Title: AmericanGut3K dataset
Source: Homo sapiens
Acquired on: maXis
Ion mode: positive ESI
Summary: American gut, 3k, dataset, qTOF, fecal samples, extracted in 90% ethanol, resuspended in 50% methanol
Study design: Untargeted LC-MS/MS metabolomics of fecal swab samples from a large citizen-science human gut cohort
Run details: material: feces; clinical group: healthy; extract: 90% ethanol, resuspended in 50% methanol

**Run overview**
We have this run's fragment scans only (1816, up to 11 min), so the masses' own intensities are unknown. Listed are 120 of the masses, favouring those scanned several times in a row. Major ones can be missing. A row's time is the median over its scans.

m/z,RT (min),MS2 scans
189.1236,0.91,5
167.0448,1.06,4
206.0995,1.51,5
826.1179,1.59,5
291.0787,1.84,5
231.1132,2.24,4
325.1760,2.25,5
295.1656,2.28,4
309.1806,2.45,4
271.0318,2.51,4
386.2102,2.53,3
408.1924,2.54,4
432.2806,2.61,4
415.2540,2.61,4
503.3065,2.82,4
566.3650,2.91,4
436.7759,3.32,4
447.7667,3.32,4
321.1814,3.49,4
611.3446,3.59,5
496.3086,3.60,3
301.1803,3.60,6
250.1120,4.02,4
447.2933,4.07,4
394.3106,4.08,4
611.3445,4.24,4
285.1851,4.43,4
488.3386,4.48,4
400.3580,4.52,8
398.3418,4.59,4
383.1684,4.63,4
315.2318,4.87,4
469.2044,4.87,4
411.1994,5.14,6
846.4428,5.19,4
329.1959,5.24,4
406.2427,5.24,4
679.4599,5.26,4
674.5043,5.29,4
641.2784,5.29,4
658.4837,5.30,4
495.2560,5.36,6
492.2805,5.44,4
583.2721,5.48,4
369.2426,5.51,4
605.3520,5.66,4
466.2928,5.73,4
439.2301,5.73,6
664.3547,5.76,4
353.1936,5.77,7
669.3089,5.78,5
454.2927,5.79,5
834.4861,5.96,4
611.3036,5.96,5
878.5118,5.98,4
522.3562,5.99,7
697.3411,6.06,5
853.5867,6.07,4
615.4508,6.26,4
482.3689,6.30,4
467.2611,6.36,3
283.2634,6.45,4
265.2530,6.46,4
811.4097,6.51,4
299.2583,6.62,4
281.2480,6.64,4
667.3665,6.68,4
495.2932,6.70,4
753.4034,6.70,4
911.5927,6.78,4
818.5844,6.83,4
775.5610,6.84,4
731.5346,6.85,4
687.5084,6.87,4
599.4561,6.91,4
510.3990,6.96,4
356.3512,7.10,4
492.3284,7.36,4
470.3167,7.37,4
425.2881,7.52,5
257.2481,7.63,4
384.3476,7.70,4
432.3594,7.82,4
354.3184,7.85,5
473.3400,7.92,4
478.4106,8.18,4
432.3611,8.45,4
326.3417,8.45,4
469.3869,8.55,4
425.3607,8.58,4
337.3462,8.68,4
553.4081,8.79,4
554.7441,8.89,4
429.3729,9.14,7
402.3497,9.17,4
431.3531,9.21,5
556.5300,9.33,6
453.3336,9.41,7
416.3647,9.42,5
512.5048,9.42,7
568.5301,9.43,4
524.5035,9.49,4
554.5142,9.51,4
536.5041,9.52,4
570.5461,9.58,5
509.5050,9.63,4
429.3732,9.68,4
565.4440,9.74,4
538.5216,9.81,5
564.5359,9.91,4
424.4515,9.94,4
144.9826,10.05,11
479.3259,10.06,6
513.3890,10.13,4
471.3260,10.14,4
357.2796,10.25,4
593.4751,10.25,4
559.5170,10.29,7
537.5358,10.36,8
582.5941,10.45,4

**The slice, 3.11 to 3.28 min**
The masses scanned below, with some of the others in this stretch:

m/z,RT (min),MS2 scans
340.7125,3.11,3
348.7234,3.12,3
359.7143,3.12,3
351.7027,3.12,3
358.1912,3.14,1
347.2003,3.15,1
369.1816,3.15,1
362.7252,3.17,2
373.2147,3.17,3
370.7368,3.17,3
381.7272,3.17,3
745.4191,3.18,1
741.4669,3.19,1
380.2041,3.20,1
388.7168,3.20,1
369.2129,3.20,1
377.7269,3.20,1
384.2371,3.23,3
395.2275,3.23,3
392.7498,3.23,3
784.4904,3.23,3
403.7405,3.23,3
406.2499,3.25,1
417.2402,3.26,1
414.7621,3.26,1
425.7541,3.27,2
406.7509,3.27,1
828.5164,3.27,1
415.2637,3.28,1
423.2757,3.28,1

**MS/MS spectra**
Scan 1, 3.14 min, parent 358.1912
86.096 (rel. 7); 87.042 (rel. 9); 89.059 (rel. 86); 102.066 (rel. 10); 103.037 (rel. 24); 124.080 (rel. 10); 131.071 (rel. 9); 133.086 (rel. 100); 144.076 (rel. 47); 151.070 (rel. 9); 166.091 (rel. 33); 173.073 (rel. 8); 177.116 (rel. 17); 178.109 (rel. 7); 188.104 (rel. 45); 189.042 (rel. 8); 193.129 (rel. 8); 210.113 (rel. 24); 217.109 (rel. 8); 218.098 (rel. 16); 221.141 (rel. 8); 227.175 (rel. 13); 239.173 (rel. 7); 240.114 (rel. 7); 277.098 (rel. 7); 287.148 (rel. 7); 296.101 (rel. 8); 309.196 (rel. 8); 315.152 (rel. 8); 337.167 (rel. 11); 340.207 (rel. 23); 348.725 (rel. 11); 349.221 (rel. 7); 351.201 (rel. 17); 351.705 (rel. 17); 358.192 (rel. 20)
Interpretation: By mass alone: 131.071 C6H11O3+, 89.059 C4H9O2+, 86.096 C5H12N+.

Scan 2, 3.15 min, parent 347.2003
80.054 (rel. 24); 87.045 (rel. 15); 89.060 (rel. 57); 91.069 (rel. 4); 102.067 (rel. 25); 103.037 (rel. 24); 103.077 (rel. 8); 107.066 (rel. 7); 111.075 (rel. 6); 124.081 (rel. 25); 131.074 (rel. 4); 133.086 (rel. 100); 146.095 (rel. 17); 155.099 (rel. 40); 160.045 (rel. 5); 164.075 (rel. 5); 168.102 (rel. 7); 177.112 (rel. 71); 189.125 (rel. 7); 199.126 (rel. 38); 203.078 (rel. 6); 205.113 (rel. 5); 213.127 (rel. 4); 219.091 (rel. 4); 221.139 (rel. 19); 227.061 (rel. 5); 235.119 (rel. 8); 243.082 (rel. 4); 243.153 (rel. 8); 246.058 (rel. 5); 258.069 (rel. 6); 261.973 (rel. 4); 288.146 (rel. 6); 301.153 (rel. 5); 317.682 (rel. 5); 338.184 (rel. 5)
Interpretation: By mass alone: 89.060 C4H9O2+. Ranked ion formulas (unconfirmed): C16H31N2O4S+ 0.08.

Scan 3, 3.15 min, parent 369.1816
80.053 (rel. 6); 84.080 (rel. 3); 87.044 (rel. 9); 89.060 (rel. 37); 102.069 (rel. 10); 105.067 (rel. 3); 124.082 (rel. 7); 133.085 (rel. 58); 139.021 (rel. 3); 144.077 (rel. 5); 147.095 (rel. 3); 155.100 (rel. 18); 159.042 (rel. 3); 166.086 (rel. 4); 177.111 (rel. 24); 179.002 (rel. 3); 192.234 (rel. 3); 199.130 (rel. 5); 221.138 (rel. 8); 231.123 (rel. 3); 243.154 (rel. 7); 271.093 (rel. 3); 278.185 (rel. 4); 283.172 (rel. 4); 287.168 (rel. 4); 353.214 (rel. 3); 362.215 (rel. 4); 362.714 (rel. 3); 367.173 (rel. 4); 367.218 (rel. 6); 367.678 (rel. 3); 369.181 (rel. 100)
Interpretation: C21H25N2O4+; most likely C21H24N2O4 as [M+H]+. No structure assigned. A better scan would help confirm this. Estimated probability 0.74.
Peak formulas, by exact mass:
84.080 = C5H10N+
87.044 = C4H7O2+
166.086 = C9H12NO2+
369.181 = C21H25N2O4+ precursor

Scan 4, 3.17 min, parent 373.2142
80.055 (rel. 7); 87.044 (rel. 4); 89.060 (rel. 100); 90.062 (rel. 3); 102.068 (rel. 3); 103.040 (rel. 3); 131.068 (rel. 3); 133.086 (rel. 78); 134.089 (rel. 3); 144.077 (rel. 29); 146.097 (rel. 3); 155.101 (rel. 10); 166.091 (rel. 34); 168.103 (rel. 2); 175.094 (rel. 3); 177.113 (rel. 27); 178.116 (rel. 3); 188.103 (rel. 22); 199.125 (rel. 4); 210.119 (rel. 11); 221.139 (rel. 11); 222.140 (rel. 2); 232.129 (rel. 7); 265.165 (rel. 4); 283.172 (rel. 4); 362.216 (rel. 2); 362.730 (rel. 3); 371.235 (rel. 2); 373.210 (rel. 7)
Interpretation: Likely magnesium adduct ion: MgC11H33N4O8+. Estimated probability 0.58.

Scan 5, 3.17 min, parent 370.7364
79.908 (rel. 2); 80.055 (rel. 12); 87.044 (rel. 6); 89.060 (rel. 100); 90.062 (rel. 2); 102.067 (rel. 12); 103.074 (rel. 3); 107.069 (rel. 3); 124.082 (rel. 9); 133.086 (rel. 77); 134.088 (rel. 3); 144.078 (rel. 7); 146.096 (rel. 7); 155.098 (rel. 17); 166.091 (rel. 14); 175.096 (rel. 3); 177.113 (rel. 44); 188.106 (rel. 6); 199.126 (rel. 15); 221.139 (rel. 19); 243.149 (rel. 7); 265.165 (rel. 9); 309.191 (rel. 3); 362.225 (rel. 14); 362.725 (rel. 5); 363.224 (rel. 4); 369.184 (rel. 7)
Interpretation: By mass alone: 146.096 C10H12N+, 89.060 C4H9O2+, 87.044 C4H7O2+.

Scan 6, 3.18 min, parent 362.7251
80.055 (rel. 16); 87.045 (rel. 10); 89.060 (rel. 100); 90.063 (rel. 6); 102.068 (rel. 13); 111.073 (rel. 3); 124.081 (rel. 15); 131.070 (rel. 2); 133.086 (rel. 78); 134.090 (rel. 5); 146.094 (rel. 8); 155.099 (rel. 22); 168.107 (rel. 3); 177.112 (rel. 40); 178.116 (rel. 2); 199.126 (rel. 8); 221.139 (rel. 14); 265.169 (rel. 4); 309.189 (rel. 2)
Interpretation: By mass alone: 89.060 C4H9O2+, 87.045 C4H7O2+.

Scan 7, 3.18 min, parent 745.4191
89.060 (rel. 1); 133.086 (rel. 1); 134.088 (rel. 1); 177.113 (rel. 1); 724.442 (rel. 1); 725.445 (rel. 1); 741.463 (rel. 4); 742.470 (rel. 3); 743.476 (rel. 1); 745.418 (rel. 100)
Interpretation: Tentative composition C32H66NaO17+. A better scan would help confirm this.

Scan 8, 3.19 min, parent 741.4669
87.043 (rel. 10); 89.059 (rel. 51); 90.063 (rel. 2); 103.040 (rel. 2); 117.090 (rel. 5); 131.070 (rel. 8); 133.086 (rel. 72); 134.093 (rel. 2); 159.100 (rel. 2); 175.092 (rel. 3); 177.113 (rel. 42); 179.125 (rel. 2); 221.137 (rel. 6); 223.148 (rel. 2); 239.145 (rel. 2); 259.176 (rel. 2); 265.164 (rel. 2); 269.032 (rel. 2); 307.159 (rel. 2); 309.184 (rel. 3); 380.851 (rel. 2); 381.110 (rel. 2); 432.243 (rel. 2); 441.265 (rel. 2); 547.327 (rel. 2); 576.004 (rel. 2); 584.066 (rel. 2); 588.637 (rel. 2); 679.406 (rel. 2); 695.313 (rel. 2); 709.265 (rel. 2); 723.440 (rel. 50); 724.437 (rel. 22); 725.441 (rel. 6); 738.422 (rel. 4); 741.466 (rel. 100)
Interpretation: Precursor loses NH3 to 724.437. By mass alone: 133.086 C6H13O3+, 131.070 C6H11O3+, 89.059 C4H9O2+, 87.043 C4H7O2+.

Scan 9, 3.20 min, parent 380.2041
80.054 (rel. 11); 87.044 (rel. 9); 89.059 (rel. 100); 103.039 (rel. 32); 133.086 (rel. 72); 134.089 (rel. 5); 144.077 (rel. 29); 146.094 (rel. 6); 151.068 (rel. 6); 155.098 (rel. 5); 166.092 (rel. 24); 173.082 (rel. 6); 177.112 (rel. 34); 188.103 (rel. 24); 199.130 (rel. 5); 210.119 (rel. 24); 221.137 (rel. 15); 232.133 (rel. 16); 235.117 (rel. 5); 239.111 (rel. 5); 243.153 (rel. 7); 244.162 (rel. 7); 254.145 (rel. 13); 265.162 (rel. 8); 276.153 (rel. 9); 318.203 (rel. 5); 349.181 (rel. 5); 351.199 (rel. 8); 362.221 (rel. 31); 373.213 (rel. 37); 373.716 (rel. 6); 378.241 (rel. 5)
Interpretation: Tentative composition C20H30NO6+. A better scan would help confirm this. Estimated probability 0.69.
Peak formulas, by exact mass:
87.044 = C4H7O2+
89.059 = C4H9O2+
103.039 = C4H7O3+
133.086 = C6H13O3+
177.112 = C8H17O4+
221.137 = C10H21O5+ (C10H9NO lost)
232.133 = C14H18NO2+ (C6H12O4 lost)
235.117 = C10H19O6+ (C10H11N lost)

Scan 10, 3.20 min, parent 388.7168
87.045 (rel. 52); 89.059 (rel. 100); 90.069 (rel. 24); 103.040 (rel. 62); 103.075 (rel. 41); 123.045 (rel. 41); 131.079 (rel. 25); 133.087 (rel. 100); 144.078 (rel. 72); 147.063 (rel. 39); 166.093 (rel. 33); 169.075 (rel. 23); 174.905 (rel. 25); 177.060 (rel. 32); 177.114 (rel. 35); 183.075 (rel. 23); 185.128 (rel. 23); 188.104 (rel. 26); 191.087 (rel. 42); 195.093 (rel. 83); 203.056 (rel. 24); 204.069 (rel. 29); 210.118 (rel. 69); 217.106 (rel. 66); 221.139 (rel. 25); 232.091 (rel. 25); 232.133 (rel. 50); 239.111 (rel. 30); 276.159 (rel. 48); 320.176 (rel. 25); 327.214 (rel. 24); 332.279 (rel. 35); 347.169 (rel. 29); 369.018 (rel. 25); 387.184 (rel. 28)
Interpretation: By mass alone: 103.040 C4H7O3+, 89.059 C4H9O2+.

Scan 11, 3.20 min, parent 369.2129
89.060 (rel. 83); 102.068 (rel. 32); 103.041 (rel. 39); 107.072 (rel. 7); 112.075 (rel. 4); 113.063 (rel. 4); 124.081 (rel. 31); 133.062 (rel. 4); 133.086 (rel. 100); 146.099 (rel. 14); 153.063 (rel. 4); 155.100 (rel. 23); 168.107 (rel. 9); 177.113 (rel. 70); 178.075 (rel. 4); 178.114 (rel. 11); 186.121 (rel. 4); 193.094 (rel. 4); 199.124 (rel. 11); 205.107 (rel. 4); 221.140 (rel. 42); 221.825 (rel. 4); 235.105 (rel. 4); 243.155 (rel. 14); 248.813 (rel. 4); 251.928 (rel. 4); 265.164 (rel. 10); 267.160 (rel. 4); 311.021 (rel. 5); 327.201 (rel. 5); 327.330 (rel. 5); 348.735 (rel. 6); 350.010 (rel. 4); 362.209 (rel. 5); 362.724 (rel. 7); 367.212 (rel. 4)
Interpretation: Likely magnesium adduct ion: MgC15H36NO5Cl+. Estimated probability 0.52.

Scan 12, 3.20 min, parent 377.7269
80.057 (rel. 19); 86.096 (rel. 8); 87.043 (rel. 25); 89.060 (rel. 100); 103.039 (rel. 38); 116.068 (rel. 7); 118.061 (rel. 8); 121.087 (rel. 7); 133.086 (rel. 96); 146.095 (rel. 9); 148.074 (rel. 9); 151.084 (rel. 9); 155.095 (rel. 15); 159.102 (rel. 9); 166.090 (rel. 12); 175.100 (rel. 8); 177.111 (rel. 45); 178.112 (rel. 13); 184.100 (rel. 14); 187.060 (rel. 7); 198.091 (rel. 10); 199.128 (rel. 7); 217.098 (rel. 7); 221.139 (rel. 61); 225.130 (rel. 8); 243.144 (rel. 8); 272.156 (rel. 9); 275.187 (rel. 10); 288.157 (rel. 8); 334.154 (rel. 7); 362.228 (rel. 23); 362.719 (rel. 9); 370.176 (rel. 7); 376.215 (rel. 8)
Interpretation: By mass alone: 159.102 C8H15O3+, 133.086 C6H13O3+, 103.039 C4H7O3+, 89.060 C4H9O2+, 86.096 C5H12N+.

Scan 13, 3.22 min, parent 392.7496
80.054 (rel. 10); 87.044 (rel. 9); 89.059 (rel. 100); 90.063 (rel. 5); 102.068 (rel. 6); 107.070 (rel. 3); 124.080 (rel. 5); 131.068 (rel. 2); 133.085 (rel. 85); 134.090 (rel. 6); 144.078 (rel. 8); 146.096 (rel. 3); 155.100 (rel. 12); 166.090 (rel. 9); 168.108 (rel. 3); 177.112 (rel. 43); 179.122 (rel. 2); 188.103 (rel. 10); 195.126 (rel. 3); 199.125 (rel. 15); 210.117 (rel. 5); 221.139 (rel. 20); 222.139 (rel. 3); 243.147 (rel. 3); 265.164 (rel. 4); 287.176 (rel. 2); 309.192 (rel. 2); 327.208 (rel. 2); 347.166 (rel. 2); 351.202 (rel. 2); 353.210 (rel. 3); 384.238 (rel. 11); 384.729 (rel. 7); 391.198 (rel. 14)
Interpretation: By mass alone: 89.059 C4H9O2+, 87.044 C4H7O2+.

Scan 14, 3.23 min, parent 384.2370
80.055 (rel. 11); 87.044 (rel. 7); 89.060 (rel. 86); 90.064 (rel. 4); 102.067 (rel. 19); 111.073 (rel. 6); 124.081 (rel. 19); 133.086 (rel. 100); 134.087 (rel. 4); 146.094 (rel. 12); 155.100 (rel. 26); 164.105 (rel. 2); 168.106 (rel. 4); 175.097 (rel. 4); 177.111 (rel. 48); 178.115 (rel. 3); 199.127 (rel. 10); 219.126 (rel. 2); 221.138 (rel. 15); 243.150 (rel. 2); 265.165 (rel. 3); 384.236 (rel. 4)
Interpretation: Tentative composition C20H34NO6+. A better scan would help confirm this. Estimated probability 0.87.
Peak formulas, by exact mass:
87.044 = C4H7O2+
89.060 = C4H9O2+
133.086 = C6H13O3+
177.111 = C8H17O4+
221.138 = C10H21O5+ (C10H13NO lost)
384.236 = C20H34NO6+ precursor

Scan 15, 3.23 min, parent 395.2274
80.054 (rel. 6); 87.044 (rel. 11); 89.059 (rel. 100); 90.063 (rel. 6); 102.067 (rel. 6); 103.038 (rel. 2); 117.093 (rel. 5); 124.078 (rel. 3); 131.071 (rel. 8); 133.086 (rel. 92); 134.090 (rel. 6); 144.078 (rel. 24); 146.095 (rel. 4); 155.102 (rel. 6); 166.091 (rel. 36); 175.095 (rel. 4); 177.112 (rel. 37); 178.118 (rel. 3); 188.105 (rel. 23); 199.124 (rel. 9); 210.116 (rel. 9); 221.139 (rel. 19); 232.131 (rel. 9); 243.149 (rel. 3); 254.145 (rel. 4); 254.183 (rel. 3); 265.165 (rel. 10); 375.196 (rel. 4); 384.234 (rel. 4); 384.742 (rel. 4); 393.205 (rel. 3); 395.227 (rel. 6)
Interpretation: Tentative composition C18H35O9+. Another ion of the same compound would help confirm this. Estimated probability 0.64.
Peak formulas, by exact mass:
87.044 = C4H7O2+
89.059 = C4H9O2+
133.086 = C6H13O3+
177.112 = C8H17O4+
221.139 = C10H21O5+ (C8H14O4 lost)
265.165 = C12H25O6+ (C6H10O3 lost)
395.227 = C18H35O9+ precursor

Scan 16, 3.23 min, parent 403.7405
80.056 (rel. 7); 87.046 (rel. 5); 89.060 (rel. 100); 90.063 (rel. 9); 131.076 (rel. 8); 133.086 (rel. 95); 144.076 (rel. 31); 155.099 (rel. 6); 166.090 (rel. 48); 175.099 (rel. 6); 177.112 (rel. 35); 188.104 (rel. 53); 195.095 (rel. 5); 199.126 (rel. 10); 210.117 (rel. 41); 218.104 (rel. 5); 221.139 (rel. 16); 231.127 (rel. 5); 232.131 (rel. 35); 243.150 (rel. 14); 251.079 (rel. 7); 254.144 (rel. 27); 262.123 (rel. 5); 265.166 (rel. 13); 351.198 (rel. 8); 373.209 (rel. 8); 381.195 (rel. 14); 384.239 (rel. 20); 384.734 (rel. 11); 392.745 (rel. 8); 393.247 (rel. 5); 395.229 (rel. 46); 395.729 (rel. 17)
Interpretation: By mass alone: 144.076 C5H10N3O2+, 133.086 C6H13O3+, 89.060 C4H9O2+.

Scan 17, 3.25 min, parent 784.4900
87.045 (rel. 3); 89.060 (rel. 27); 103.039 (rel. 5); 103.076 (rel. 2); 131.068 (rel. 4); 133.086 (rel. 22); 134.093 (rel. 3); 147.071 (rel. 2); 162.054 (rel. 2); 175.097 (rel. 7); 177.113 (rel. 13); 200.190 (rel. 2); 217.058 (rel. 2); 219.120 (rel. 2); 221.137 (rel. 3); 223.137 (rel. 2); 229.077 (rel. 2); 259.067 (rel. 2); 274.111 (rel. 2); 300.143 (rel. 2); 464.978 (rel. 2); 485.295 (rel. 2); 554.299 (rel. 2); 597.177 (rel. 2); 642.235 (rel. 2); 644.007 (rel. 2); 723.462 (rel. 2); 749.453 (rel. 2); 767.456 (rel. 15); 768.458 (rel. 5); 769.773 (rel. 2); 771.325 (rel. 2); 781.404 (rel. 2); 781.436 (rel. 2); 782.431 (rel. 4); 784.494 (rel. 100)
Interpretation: [M+NH4]+ of C34H70O18, probably HO-PEG17-OH, OCCOCCOCCOCCOCCOCCOCCOCCOCCOCCOCCOCCOCCOCCOCCOCCOCCO. A better scan would help confirm this. Estimated probability 0.86.
Structure candidates for C34H70O18 [M+NH4]+, most likely first:
HO-PEG17-OH, OCCOCCOCCOCCOCCOCCOCCOCCOCCOCCOCCOCCOCCOCCOCCOCCOCCO: 0.86
something else: 0.14
Peak formulas, by exact mass:
89.060 = C4H9O2+ (piece *CCOCCO)
103.039 = C4H7O3+
103.076 = C5H11O2+
133.086 = C6H13O3+ (piece *CCOCCOCCO)
162.054 = C9H8NO2+
175.097 = C8H15O4+
221.137 = C10H21O5+ (piece *CCOCCOCCOCCOCCO)
274.111 = C8H20NO9+
300.143 = C14H22NO6+
749.453 = C34H69O17+ (H2O + NH3 lost)
784.494 = C34H74NO18+ precursor

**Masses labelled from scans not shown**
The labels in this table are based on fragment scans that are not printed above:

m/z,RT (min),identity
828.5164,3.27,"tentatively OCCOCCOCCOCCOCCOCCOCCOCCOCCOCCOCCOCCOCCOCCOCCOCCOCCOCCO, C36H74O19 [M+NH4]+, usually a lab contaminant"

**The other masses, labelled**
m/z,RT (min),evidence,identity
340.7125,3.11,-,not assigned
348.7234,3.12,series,"likely a PEG-type polymer or detergent, one of a series 44.026 Da apart in neutral mass"
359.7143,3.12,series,"likely a PEG-type polymer or detergent, one of a series 44.026 Da apart in neutral mass"
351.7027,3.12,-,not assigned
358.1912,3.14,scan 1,not assigned
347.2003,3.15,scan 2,not assigned
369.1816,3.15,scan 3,probably C21H24N2O4 [M+H]+
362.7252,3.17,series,"likely a PEG-type polymer or detergent, one of a series 44.026 Da apart in neutral mass"
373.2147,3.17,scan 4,probably a magnesium adduct ion
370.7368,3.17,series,"likely a PEG-type polymer or detergent, one of a series 44.026 Da apart in neutral mass"
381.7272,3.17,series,"likely a PEG-type polymer or detergent, one of a series 44.026 Da apart in neutral mass"
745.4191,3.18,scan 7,tentatively C32H66NaO17+
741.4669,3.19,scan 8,not assigned
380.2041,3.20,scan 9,tentatively C20H30NO6+
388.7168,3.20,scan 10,not assigned
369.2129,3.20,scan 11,probably a magnesium adduct ion
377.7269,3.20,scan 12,not assigned
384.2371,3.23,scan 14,tentatively C20H34NO6+
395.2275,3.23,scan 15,tentatively C18H35O9+
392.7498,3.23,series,"likely a PEG-type polymer or detergent, one of a series 44.026 Da apart in neutral mass"
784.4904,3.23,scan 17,"likely HO-PEG17-OH, C34H70O18 [M+NH4]+, usually a lab contaminant"
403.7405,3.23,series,"likely a PEG-type polymer or detergent, one of a series 44.026 Da apart in neutral mass"
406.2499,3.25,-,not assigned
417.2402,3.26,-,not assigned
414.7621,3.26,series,"likely a PEG-type polymer or detergent, one of a series 44.026 Da apart in neutral mass"
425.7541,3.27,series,"likely a PEG-type polymer or detergent, one of a series 44.026 Da apart in neutral mass"
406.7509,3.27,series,"likely a PEG-type polymer or detergent, one of a series 44.026 Da apart in neutral mass"
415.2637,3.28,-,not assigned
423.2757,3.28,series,"likely a PEG-type polymer or detergent, one of a series 44.026 Da apart in neutral mass"